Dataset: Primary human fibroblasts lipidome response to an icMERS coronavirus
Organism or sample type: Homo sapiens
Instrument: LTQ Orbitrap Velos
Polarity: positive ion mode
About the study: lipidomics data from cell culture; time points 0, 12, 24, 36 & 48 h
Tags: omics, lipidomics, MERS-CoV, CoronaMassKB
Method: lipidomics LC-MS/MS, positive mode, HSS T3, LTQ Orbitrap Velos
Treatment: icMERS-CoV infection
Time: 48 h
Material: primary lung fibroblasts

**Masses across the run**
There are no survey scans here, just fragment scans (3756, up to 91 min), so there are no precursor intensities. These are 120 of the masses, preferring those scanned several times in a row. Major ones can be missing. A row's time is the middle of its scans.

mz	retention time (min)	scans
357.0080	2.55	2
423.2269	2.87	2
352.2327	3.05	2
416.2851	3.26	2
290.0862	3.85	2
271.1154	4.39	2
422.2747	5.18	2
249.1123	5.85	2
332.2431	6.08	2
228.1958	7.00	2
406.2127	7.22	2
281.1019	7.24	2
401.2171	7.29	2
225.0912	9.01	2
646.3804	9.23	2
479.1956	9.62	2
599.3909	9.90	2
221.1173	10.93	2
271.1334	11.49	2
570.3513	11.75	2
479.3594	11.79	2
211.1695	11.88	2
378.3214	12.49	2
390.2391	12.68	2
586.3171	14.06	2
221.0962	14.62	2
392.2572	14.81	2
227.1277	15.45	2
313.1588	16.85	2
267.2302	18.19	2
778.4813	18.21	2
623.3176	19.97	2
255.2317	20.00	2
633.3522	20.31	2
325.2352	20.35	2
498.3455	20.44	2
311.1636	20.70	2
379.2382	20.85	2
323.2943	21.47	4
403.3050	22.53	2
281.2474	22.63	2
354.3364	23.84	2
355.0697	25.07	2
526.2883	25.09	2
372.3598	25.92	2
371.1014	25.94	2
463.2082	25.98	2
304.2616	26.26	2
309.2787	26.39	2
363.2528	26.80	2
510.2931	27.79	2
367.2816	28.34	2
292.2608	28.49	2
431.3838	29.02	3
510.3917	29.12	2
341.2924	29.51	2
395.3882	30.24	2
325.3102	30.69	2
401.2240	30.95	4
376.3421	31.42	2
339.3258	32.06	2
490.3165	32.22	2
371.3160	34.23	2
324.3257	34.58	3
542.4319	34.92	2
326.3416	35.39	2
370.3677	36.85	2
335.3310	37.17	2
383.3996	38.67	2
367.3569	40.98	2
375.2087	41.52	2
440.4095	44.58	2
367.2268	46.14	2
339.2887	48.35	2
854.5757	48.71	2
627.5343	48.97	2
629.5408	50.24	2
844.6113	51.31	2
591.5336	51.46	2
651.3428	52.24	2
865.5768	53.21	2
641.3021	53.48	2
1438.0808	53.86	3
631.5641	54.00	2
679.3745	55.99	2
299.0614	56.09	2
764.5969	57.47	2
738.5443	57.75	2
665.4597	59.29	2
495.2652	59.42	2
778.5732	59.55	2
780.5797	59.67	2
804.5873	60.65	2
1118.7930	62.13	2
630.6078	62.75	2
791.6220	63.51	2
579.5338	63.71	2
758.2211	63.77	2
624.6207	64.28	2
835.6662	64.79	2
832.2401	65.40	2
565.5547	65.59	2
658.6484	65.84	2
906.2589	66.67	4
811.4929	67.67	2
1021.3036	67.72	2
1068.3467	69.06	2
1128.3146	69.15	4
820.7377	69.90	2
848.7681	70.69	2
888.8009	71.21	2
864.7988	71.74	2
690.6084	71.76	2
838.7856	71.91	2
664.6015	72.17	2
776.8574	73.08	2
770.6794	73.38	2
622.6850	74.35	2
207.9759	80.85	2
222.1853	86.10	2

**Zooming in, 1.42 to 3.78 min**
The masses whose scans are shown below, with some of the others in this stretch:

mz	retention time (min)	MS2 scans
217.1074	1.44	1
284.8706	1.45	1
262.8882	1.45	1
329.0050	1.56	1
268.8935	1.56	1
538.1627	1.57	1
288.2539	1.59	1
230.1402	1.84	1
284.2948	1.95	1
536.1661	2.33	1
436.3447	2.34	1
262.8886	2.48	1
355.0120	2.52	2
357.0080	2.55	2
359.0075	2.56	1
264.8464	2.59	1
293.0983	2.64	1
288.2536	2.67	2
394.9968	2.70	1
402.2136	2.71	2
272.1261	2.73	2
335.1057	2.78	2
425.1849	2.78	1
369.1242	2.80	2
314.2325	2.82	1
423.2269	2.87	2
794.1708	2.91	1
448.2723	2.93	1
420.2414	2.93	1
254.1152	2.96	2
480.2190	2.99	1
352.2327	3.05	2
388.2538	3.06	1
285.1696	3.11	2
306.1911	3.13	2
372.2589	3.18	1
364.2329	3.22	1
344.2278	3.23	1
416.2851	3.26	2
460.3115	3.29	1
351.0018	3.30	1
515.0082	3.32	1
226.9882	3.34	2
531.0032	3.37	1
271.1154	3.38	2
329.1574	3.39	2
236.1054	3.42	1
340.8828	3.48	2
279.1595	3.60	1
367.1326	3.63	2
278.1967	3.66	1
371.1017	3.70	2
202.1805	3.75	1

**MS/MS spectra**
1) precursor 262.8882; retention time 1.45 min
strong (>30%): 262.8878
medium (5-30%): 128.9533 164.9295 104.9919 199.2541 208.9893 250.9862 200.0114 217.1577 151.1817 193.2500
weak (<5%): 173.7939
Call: Likely inorganic or metal-containing ion. This scan alone may not settle the call. Confidence 0.78.

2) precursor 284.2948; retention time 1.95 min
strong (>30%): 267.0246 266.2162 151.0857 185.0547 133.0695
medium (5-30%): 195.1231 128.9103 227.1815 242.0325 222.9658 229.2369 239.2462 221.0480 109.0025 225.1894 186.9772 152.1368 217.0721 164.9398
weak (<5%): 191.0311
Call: The ion is C18H38NO+. Much of the strong signal is not assigned to this ion.

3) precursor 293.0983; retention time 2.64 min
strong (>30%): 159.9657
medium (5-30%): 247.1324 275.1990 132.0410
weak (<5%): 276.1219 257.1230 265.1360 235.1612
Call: Tentative composition C10H17N2O8+. This scan alone may not settle the call. Much of the strong signal is not assigned to this ion.

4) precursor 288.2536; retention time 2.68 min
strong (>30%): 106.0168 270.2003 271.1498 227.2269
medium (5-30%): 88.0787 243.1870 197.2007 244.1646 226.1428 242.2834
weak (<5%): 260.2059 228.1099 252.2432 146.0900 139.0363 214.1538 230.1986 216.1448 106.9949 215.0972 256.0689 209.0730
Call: Tentative composition C16H34NO3+. Much of the strong signal is not assigned to this ion.

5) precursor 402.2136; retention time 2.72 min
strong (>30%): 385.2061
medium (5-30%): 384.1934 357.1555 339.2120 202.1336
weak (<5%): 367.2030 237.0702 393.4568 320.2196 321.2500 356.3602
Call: Tentative composition C19H32NO8+. This scan alone may not settle the call.

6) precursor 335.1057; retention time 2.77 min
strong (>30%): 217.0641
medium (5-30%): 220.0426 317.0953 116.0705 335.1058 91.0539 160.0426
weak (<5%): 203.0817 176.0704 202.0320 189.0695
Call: [M+H]+, C16H18N2O4S, CC1(C)SC2C(N=C(O)Cc3ccccc3)C(=O)N2C1C(=O)O, Penicillin G [level 2].
Annotated peaks: 91.0539 C7H7+ benzyl/tropylium; 116.0705 C5H10NO2+; 160.0426 C6H10NO2S+; 176.0704 C10H10NO2+; 203.0817 C11H11N2O2+; 217.0641 C8H13N2O3S+; 220.0426 C11H10NO2S+; 317.0953 C16H17N2O3S+; 335.1058 C16H19N2O4S+ (precursor)

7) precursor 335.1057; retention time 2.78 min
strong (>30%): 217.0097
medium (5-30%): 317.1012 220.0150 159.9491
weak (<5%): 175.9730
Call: Likely Penicillin G, CC1(C)SC2C(NC(=O)Cc3ccccc3)C(=O)N2C1C(=O)O or a close isomer (C16H18N2O4S, [M+H]+). This scan alone may not settle the call. Confidence 0.83.

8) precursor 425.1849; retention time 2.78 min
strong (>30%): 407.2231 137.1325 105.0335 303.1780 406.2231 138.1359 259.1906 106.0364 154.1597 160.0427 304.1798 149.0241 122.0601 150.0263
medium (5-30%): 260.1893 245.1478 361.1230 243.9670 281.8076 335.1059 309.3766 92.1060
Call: Fragments with one fitting formula: 154.1597 C10H20N+, 137.1325 C10H17+, 122.0601 C7H8NO+. No confident formula. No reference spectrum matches.

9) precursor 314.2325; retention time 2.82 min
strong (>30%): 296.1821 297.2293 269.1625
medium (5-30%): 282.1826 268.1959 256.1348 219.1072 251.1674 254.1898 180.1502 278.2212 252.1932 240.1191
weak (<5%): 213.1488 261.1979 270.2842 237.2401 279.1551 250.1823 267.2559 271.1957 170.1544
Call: Tentative composition C17H32NO4+.

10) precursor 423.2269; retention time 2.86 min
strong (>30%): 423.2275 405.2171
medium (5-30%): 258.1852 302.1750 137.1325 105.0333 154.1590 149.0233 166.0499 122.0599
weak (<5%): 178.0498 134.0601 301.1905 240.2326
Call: Likely formula C25H30N2O4 ([M+H]+, ion C25H31N2O4+). Confidence 0.94. Likely class: Benzene and substituted derivatives.
Annotated peaks: 105.0333 C7H5O+; 122.0599 C7H8NO+; 134.0601 C8H8NO+; 137.1325 C10H17+; 149.0233 C8H5O3+; 154.1590 C10H20N+; 166.0499 C8H8NO3+; 178.0498 C9H8NO3+; 258.1852 C17H24NO+; 302.1750 C18H24NO3+; 405.2171 C25H29N2O3+; 423.2275 C25H31N2O4+ (precursor)

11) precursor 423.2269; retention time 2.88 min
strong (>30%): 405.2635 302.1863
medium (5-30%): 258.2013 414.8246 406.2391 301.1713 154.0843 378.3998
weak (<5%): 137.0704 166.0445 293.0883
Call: The ion is C25H31N2O4+. This scan alone may not settle the call. Much of the strong signal is not assigned to this ion.

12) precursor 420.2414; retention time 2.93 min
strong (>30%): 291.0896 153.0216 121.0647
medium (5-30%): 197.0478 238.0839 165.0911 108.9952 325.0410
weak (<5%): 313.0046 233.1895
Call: [M+NH4]+ of C20H34O6S; a weak lead is entsufon, CC(C)(C)CC(C)(C)c1ccc(OCCOCCOCCS(=O)(=O)O)cc1 or something close to it. Confidence 0.53. Likely class: Benzene and substituted derivatives.
Annotated peaks: 108.9952 C2H5O3S+; 121.0647 C8H9O+; 153.0216 C4H9O4S+; 165.0911 C10H13O2+; 197.0478 C6H13O5S+; 291.0896 C12H19O6S+
Candidates for C20H34O6S [M+NH4]+, with the chance of each: entsufon, CC(C)(C)CC(C)(C)c1ccc(OCCOCCOCCS(=O)(=O)O)cc1 (0.49); other (0.51)

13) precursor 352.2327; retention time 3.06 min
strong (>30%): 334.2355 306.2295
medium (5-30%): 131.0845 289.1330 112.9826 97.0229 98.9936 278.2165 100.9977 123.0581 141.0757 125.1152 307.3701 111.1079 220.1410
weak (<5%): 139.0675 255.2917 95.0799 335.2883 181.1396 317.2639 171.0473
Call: The ion is C16H34NO7+. This scan alone may not settle the call. Much of the strong signal is not assigned to this ion.

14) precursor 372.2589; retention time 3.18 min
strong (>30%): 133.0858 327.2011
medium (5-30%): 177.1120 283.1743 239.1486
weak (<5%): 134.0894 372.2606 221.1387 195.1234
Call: Tentative composition C16H38NO8+. Confidence 0.57.
Annotated peaks: 133.0858 C6H13O3+; 177.1120 C8H17O4+; 239.1486 C10H23O6+; 283.1743 C12H27O7+; 327.2011 C14H31O8+; 372.2606 C16H38NO8+ (precursor)
Candidates for C16H34O8 [M+NH4]+, with the chance of each: CCOCCOCCOCCOCCOCCOCCOCCO (0.28); CCC(O)COCCOCCOCCOCCOCCOCCO (0.05); other (0.67)

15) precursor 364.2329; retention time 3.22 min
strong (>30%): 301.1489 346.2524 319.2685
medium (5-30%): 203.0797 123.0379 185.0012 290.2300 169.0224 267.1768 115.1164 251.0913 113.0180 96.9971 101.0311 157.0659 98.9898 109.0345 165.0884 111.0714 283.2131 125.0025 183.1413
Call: The ion is C17H34NO7+. This scan alone may not settle the call. Much of the strong signal is not assigned to this ion.

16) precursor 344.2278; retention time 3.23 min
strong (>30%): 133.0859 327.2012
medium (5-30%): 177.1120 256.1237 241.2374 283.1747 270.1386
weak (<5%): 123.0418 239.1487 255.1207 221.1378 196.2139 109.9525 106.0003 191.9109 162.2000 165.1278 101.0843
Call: [M+NH4]+ of C14H30O8, probably heptaethylene glycol, OCCOCCOCCOCCOCCOCCOCCO. Confidence 0.78.
Annotated peaks: 133.0859 C6H13O3+ (*CCOCCOCCO); 177.1120 C8H17O4+ (*CCOCCOCCOCCO); 283.1747 C12H27O7+ (*OCCOCCOCCOCCOCCOCCO); 327.2012 C14H31O8+
Candidates for C14H30O8 [M+NH4]+, with the chance of each: heptaethylene glycol, OCCOCCOCCOCCOCCOCCOCCO (0.78); other (0.22)

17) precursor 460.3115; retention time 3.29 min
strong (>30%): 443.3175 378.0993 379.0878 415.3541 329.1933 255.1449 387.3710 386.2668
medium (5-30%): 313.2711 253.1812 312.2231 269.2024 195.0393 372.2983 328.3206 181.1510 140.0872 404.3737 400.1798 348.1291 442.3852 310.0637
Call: The ion is C20H46NO10+. This scan alone may not settle the call. Much of the strong signal is not assigned to this ion.

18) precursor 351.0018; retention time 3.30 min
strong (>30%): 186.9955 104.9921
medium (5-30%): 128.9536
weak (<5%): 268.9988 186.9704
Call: Likely salt cluster ion: C8H12O8Na5+. Confidence 0.97.

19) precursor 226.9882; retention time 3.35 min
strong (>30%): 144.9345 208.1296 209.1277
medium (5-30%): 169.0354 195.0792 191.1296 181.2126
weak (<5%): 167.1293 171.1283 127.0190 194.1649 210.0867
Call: Likely salt cluster ion: C4H7O5Na4+. This scan alone may not settle the call. Confidence 0.95.

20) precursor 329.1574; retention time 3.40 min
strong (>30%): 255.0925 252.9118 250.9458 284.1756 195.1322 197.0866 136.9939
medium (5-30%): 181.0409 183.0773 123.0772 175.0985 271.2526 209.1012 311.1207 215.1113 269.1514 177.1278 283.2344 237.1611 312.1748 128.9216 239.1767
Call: Tentative composition C14H26NaO7+. This scan alone may not settle the call. Much of the strong signal is not assigned to this ion.

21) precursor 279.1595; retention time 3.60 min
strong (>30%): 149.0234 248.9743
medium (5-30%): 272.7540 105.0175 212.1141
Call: Likely formula C16H22O4 ([M+H]+, ion C16H23O4+). Confidence 0.71.
Annotated peaks: 105.0175 C3H5O4+; 149.0234 C8H5O3+
Candidates for C16H22O4 [M+H]+, with the chance of each: Octyl hydrogen phthalate, CCCCCCCCOC(=O)c1ccccc1C(=O)O (0.16); Dibutyl phthalate, CCCCOC(=O)c1ccccc1C(=O)OCCCC (0.03); other (0.81)

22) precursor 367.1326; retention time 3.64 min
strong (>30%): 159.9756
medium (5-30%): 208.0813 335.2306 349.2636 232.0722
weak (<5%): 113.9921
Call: The ion is C17H23N2O5S+. This scan alone may not settle the call. Much of the strong signal is not assigned to this ion.

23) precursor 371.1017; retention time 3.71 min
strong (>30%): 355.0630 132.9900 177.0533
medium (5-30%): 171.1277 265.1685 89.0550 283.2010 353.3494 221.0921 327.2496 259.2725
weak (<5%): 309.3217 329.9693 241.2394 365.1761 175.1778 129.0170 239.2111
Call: Likely siloxane background ion. This scan alone may not settle the call. Confidence 0.93.

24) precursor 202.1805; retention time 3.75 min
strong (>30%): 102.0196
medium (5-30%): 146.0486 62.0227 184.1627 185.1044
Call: Tentative composition C11H24NO2+. Much of the strong signal is not assigned to this ion.

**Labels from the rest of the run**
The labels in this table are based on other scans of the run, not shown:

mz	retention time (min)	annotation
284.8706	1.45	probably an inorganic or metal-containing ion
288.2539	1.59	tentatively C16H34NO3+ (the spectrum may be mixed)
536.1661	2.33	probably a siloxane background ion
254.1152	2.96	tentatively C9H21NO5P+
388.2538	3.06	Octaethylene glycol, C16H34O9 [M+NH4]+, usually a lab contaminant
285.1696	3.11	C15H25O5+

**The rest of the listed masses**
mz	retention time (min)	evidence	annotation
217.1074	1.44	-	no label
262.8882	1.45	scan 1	probably an inorganic or metal-containing ion
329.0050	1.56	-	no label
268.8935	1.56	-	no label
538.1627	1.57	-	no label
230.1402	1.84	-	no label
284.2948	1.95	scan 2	probably C18H38NO+ (the spectrum may be mixed)
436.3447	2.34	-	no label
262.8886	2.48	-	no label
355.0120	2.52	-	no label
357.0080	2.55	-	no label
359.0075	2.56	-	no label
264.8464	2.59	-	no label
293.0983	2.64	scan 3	tentatively C10H17N2O8+ (the spectrum may be mixed)
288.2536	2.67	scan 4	tentatively C16H34NO3+ (the spectrum may be mixed)
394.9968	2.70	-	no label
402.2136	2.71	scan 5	tentatively C19H32NO8+
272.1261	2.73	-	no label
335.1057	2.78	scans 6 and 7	putatively Penicillin G, C16H18N2O4S [M+H]+
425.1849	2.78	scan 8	no label
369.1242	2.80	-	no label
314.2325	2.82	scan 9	tentatively C17H32NO4+
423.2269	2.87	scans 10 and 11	probably C25H30N2O4 [M+H]+
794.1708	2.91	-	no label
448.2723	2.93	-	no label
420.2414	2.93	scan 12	tentatively entsufon or an isomer, C20H34O6S [M+NH4]+, usually a lab contaminant
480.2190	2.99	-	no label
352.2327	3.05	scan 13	probably C16H34NO7+ (the spectrum may be mixed)
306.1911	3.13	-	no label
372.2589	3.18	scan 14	tentatively C16H38NO8+
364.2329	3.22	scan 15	probably C17H34NO7+ (the spectrum may be mixed)
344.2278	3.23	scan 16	likely heptaethylene glycol, C14H30O8 [M+NH4]+, usually a lab contaminant
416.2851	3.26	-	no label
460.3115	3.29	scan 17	probably C20H46NO10+ (the spectrum may be mixed)
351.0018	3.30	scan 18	probably a salt cluster ion
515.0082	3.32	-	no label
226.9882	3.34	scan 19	probably a salt cluster ion
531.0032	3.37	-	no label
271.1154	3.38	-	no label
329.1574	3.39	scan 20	tentatively C14H26NaO7+ (the spectrum may be mixed)
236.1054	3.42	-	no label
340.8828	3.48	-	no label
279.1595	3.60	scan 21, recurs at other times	probably C16H22O4 [M+H]+ (perhaps background, or a peak's tail)
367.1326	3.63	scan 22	probably C17H23N2O5S+ (the spectrum may be mixed)
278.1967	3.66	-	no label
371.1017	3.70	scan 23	probably a siloxane background ion
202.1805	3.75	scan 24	tentatively C11H24NO2+ (the spectrum may be mixed)